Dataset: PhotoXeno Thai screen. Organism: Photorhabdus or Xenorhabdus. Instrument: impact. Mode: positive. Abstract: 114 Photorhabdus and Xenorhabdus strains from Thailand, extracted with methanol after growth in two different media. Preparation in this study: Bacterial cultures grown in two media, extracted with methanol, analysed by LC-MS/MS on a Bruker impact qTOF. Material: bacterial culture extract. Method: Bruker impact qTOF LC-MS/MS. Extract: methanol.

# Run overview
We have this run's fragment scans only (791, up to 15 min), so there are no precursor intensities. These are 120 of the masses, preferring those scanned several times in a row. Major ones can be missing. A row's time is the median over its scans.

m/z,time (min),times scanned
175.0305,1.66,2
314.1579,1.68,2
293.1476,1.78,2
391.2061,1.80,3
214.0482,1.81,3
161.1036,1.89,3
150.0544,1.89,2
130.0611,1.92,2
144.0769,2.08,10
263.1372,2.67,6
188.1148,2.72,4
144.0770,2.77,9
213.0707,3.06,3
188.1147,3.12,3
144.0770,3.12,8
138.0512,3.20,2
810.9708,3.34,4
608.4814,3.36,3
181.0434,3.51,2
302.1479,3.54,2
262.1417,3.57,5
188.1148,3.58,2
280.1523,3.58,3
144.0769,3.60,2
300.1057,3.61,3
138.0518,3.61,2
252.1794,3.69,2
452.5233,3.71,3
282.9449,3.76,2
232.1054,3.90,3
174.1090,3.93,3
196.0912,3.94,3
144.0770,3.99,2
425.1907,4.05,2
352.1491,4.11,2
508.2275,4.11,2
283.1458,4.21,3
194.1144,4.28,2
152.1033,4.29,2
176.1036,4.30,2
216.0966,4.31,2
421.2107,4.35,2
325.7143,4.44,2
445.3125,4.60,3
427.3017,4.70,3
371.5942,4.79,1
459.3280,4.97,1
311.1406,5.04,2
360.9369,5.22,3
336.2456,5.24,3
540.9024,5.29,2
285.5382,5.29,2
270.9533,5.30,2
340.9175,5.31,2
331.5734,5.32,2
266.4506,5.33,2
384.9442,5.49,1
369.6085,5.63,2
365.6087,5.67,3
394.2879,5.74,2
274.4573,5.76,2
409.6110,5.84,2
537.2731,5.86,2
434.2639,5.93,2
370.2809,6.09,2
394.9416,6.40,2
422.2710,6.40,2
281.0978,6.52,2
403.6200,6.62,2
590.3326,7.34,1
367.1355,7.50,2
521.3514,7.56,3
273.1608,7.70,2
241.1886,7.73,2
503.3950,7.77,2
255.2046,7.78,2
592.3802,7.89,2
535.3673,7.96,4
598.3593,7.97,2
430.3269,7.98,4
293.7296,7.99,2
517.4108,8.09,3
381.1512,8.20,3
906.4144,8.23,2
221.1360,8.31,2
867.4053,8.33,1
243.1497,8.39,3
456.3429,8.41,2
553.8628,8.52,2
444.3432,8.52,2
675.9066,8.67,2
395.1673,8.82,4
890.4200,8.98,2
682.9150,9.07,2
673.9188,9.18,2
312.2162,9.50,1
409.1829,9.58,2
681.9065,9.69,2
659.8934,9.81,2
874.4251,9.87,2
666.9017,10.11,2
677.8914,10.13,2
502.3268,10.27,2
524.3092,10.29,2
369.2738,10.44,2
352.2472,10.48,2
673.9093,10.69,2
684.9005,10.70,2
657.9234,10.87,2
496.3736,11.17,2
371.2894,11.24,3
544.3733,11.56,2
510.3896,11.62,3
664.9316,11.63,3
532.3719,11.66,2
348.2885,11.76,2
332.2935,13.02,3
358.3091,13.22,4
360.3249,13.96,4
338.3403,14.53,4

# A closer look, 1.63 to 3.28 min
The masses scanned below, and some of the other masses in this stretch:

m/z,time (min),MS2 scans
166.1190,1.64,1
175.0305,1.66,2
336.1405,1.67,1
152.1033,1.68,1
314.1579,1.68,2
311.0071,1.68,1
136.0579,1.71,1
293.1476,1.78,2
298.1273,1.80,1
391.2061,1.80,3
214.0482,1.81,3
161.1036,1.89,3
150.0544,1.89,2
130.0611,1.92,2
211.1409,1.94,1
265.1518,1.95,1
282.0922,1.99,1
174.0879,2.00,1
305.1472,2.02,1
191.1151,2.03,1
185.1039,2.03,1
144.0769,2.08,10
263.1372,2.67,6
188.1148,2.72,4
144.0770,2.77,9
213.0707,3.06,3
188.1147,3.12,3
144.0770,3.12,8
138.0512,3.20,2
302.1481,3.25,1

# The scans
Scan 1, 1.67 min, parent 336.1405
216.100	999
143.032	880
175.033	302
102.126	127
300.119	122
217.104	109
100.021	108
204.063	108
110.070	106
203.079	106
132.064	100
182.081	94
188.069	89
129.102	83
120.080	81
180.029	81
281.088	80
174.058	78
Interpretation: Ion C15H23NNaO6+, likely [M+Na]+ of C15H23NO6; structure open. Another ion of the same compound would help confirm this. Estimated probability 0.88.
Fragment ions:
102.126 C6H16N+
120.080 C8H10N+
132.064 C5H10NO3+
175.033 C8H8NaO3+
180.029 C8H6NO4+
182.081 C9H12NO3+
204.063 C9H11NNaO3+

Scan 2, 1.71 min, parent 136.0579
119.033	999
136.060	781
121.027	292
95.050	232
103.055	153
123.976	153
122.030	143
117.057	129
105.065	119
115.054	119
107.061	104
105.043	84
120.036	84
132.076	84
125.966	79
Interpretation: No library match. Tentative formulas, best first: C4H10NO4+, score 0.18.

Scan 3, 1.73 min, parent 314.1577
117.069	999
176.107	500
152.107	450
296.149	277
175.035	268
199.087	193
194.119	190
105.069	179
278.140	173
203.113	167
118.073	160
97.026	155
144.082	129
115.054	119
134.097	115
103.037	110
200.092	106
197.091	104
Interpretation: Appears at about the same time as scan 1, and the two masses fit one molecule, C15H23NO6, as [M+Na]+ there and [M+H]+ here. The ion is then C15H24NO6+.
Fragment ions:
97.026 C5H5O2+
103.037 C4H7O3+
105.069 C8H9+
115.054 C9H7+
117.069 C9H9+
134.097 C9H12N+
152.107 C9H14NO+
176.107 C11H14NO+
200.092 C9H14NO4+
278.140 C15H20NO4+
296.149 C15H22NO5+
Possible structures for C15H23NO6 [M+H]+ (probability):
OCC(Cc1ccccc1)NC1OC(CO)C(O)C(O)C1O (in silico) 0.10
something else 0.90

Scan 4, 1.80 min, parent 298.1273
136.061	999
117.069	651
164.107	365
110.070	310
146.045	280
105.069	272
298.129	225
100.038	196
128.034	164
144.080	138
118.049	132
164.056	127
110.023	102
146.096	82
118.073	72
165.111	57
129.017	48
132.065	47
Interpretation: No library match. Formula: undetermined. Small ions: 118.049 C4H8NO3+.

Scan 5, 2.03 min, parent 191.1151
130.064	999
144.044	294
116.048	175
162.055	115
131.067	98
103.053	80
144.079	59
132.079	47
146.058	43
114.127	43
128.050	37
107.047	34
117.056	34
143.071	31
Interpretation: Ion C11H15N2O+, likely [M+H]+ of C11H14N2O; structure open. Estimated probability 0.84. Class: Indoles and derivatives.
Fragment ions:
103.053 C8H7+
116.048 C8H6N+
130.064 C9H8N+
132.079 C9H10N+
146.058 C9H8NO+

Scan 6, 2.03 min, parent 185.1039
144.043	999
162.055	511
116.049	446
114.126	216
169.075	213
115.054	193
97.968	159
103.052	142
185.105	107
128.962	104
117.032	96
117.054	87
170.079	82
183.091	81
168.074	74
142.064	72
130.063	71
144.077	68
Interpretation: Tentative composition C12H13N2+. Another ion of the same compound would help confirm this. Some main peaks are unassigned, so the spectrum may be mixed.

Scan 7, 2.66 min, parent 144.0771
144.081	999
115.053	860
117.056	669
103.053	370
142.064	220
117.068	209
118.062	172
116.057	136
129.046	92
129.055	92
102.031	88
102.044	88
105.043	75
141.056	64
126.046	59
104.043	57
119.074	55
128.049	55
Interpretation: The ion is C10H10N+. Estimated probability 0.92.
Fragment ions:
103.053 C8H7+
115.053 C9H7+
117.068 C9H9+
128.049 C9H6N+

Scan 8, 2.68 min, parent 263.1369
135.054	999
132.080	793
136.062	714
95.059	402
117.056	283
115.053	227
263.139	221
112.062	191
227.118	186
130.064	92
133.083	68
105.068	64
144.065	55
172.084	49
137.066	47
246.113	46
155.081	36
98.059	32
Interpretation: Precursor ion composition C14H19N2O3+; no structure assigned.
Fragment ions:
95.059 C5H7N2+
105.068 C8H9+
115.053 C9H7+
130.064 C9H8N+
132.080 C9H10N+
135.054 C7H7N2O+
227.118 C14H15N2O+
246.113 C14H16NO3+
263.139 C14H19N2O3+ precursor

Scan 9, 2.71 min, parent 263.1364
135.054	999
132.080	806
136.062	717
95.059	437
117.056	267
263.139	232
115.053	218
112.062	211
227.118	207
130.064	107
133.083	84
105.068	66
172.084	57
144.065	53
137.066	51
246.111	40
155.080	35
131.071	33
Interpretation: Precursor ion composition C14H19N2O3+; no structure assigned.
Fragment ions:
95.059 C5H7N2+
105.068 C8H9+
115.053 C9H7+
130.064 C9H8N+
132.080 C9H10N+
135.054 C7H7N2O+
144.065 C6H10NO3+
227.118 C14H15N2O+
263.139 C14H19N2O3+ precursor

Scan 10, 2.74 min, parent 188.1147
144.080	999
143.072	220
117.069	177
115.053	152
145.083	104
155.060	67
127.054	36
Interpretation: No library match. Tentative formulas, best first: C11H14N3+, score 0.24.

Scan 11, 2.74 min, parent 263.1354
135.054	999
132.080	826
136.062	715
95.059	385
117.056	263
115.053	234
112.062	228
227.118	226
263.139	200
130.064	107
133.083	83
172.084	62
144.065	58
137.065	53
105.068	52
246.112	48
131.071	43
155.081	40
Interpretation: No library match. Tentative formulas, best first: C14H19N2O3+, score 0.65. If C14H19N2O3+: assigned ions: 246.112 C14H16NO3+, 227.118 C14H15N2O+, 155.081 C7H11N2O2+, 144.065 C6H10NO3+, 135.054 C7H7N2O+, 132.080 C9H10N+, 130.064 C9H8N+, 115.053 C9H7+, 105.068 C8H9+, 95.059 C5H7N2+.

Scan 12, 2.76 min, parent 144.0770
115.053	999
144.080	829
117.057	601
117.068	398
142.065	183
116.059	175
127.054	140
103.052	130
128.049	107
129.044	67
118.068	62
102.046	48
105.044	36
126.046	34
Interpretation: The ion is C10H10N+. Estimated probability 0.92.
Fragment ions:
103.052 C8H7+
115.053 C9H7+
117.068 C9H9+
127.054 C10H7+
128.049 C9H6N+

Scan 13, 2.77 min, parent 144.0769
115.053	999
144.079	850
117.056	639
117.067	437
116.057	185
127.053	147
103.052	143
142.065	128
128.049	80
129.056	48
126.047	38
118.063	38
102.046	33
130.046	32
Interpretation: The ion is C10H10N+. Estimated probability 0.92.
Fragment ions:
103.052 C8H7+
115.053 C9H7+
117.067 C9H9+
127.053 C10H7+
128.049 C9H6N+

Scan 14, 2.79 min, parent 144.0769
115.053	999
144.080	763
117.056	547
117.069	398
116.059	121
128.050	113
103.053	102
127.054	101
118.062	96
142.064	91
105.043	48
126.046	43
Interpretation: The ion is C10H10N+. Estimated probability 0.92.
Fragment ions:
103.053 C8H7+
115.053 C9H7+
117.069 C9H9+
127.054 C10H7+
128.050 C9H6N+

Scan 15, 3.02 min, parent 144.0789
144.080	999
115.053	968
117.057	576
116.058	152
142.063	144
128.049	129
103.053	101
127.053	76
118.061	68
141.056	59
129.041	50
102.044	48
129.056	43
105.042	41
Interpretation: The ion is C10H10N+. Estimated probability 1.00. Class: Indoles and derivatives.
Fragment ions:
103.053 C8H7+
115.053 C9H7+
127.053 C10H7+
128.049 C9H6N+

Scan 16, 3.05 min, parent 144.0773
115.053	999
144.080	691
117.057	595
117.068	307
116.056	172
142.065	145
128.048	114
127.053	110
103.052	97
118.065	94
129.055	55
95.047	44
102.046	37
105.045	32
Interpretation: The ion is C10H10N+. Estimated probability 0.92.
Fragment ions:
103.052 C8H7+
115.053 C9H7+
117.068 C9H9+
118.065 C8H8N+
127.053 C10H7+
128.048 C9H6N+

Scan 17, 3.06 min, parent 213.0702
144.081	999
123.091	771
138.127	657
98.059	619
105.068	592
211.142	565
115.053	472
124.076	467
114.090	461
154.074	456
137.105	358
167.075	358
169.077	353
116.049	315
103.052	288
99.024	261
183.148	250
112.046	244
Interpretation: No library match. Formula: undetermined.

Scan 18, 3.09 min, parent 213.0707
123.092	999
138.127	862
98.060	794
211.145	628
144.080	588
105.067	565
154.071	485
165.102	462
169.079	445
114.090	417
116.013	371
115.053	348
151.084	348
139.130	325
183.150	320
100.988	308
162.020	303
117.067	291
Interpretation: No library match. Formula: undetermined. Small ions: 123.092 C7H11N2+.

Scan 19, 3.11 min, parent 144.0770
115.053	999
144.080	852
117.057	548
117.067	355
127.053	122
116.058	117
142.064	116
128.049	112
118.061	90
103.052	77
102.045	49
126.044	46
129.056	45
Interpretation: The ion is C10H10N+. Estimated probability 0.92.
Fragment ions:
103.052 C8H7+
115.053 C9H7+
127.053 C10H7+
128.049 C9H6N+

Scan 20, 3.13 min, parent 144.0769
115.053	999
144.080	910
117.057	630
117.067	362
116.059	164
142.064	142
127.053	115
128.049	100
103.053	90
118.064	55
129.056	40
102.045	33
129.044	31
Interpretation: The ion is C10H10N+. Estimated probability 0.92.
Fragment ions:
103.053 C8H7+
115.053 C9H7+
118.064 C8H8N+
127.053 C10H7+
128.049 C9H6N+

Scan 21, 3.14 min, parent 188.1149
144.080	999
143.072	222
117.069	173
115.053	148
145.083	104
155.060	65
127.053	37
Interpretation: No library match. Tentative formulas, best first: C11H14N3+, score 0.20.

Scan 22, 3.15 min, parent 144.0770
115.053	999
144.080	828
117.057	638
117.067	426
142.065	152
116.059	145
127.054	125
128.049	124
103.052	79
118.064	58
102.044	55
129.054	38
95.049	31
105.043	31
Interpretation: The ion is C10H10N+. Estimated probability 0.92.
Fragment ions:
103.052 C8H7+
115.053 C9H7+
117.067 C9H9+
118.064 C8H8N+
127.054 C10H7+
128.049 C9H6N+

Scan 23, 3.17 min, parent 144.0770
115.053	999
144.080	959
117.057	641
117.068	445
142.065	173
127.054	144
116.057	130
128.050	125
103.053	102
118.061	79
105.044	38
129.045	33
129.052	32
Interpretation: The ion is C10H10N+. Estimated probability 0.92.
Fragment ions:
103.053 C8H7+
115.053 C9H7+
117.068 C9H9+
127.054 C10H7+
128.050 C9H6N+

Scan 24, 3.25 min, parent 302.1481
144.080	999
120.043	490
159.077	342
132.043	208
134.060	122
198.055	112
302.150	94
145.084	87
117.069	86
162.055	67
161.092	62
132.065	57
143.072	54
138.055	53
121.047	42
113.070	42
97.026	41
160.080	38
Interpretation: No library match. Tentative formulas, best first: C16H20N3O3+, score 0.73. The first would be C16H19N3O3 as [M+H]+. If C16H20N3O3+: fragments: 198.055 C12H8NO2+, 162.055 C9H8NO2+, 161.092 C6H13N2O3+, 159.077 C6H11N2O3+, 138.055 C7H8NO2+, 134.060 C8H8NO+, 132.065 C5H10NO3+, 132.043 C8H6NO+, 120.043 C7H6NO+, 117.069 C9H9+, 113.070 C5H9N2O+.

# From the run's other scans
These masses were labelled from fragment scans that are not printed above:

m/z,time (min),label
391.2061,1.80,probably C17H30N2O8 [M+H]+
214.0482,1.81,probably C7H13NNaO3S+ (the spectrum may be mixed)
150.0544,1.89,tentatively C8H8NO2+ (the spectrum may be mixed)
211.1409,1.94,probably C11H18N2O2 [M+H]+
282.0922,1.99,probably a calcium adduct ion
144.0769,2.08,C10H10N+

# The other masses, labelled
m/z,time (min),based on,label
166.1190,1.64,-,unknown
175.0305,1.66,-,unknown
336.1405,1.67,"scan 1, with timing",probably [M+Na]+ of the molecule that gives 314.1579 (C15H23NO6)
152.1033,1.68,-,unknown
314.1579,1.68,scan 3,probably C15H23NO6 [M+H]+
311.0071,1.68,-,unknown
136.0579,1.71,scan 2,unknown
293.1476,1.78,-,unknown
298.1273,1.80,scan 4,unknown
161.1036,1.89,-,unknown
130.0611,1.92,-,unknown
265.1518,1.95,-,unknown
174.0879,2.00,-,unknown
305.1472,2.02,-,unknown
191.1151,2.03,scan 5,probably C11H14N2O [M+H]+
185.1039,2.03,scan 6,tentatively C12H13N2+ (the spectrum may be mixed)
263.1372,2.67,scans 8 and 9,C14H19N2O3+
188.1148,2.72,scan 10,unknown
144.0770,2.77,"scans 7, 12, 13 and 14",C10H10N+
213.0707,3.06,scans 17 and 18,unknown
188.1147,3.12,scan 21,unknown
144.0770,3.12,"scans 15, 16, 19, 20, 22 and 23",C10H10N+
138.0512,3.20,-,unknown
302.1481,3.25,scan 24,unknown

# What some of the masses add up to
- At 1.68 min, 2 masses probably come from one molecule, C15H23NO6: 314.1579 [M+H]+ and 336.1405 [M+Na]+.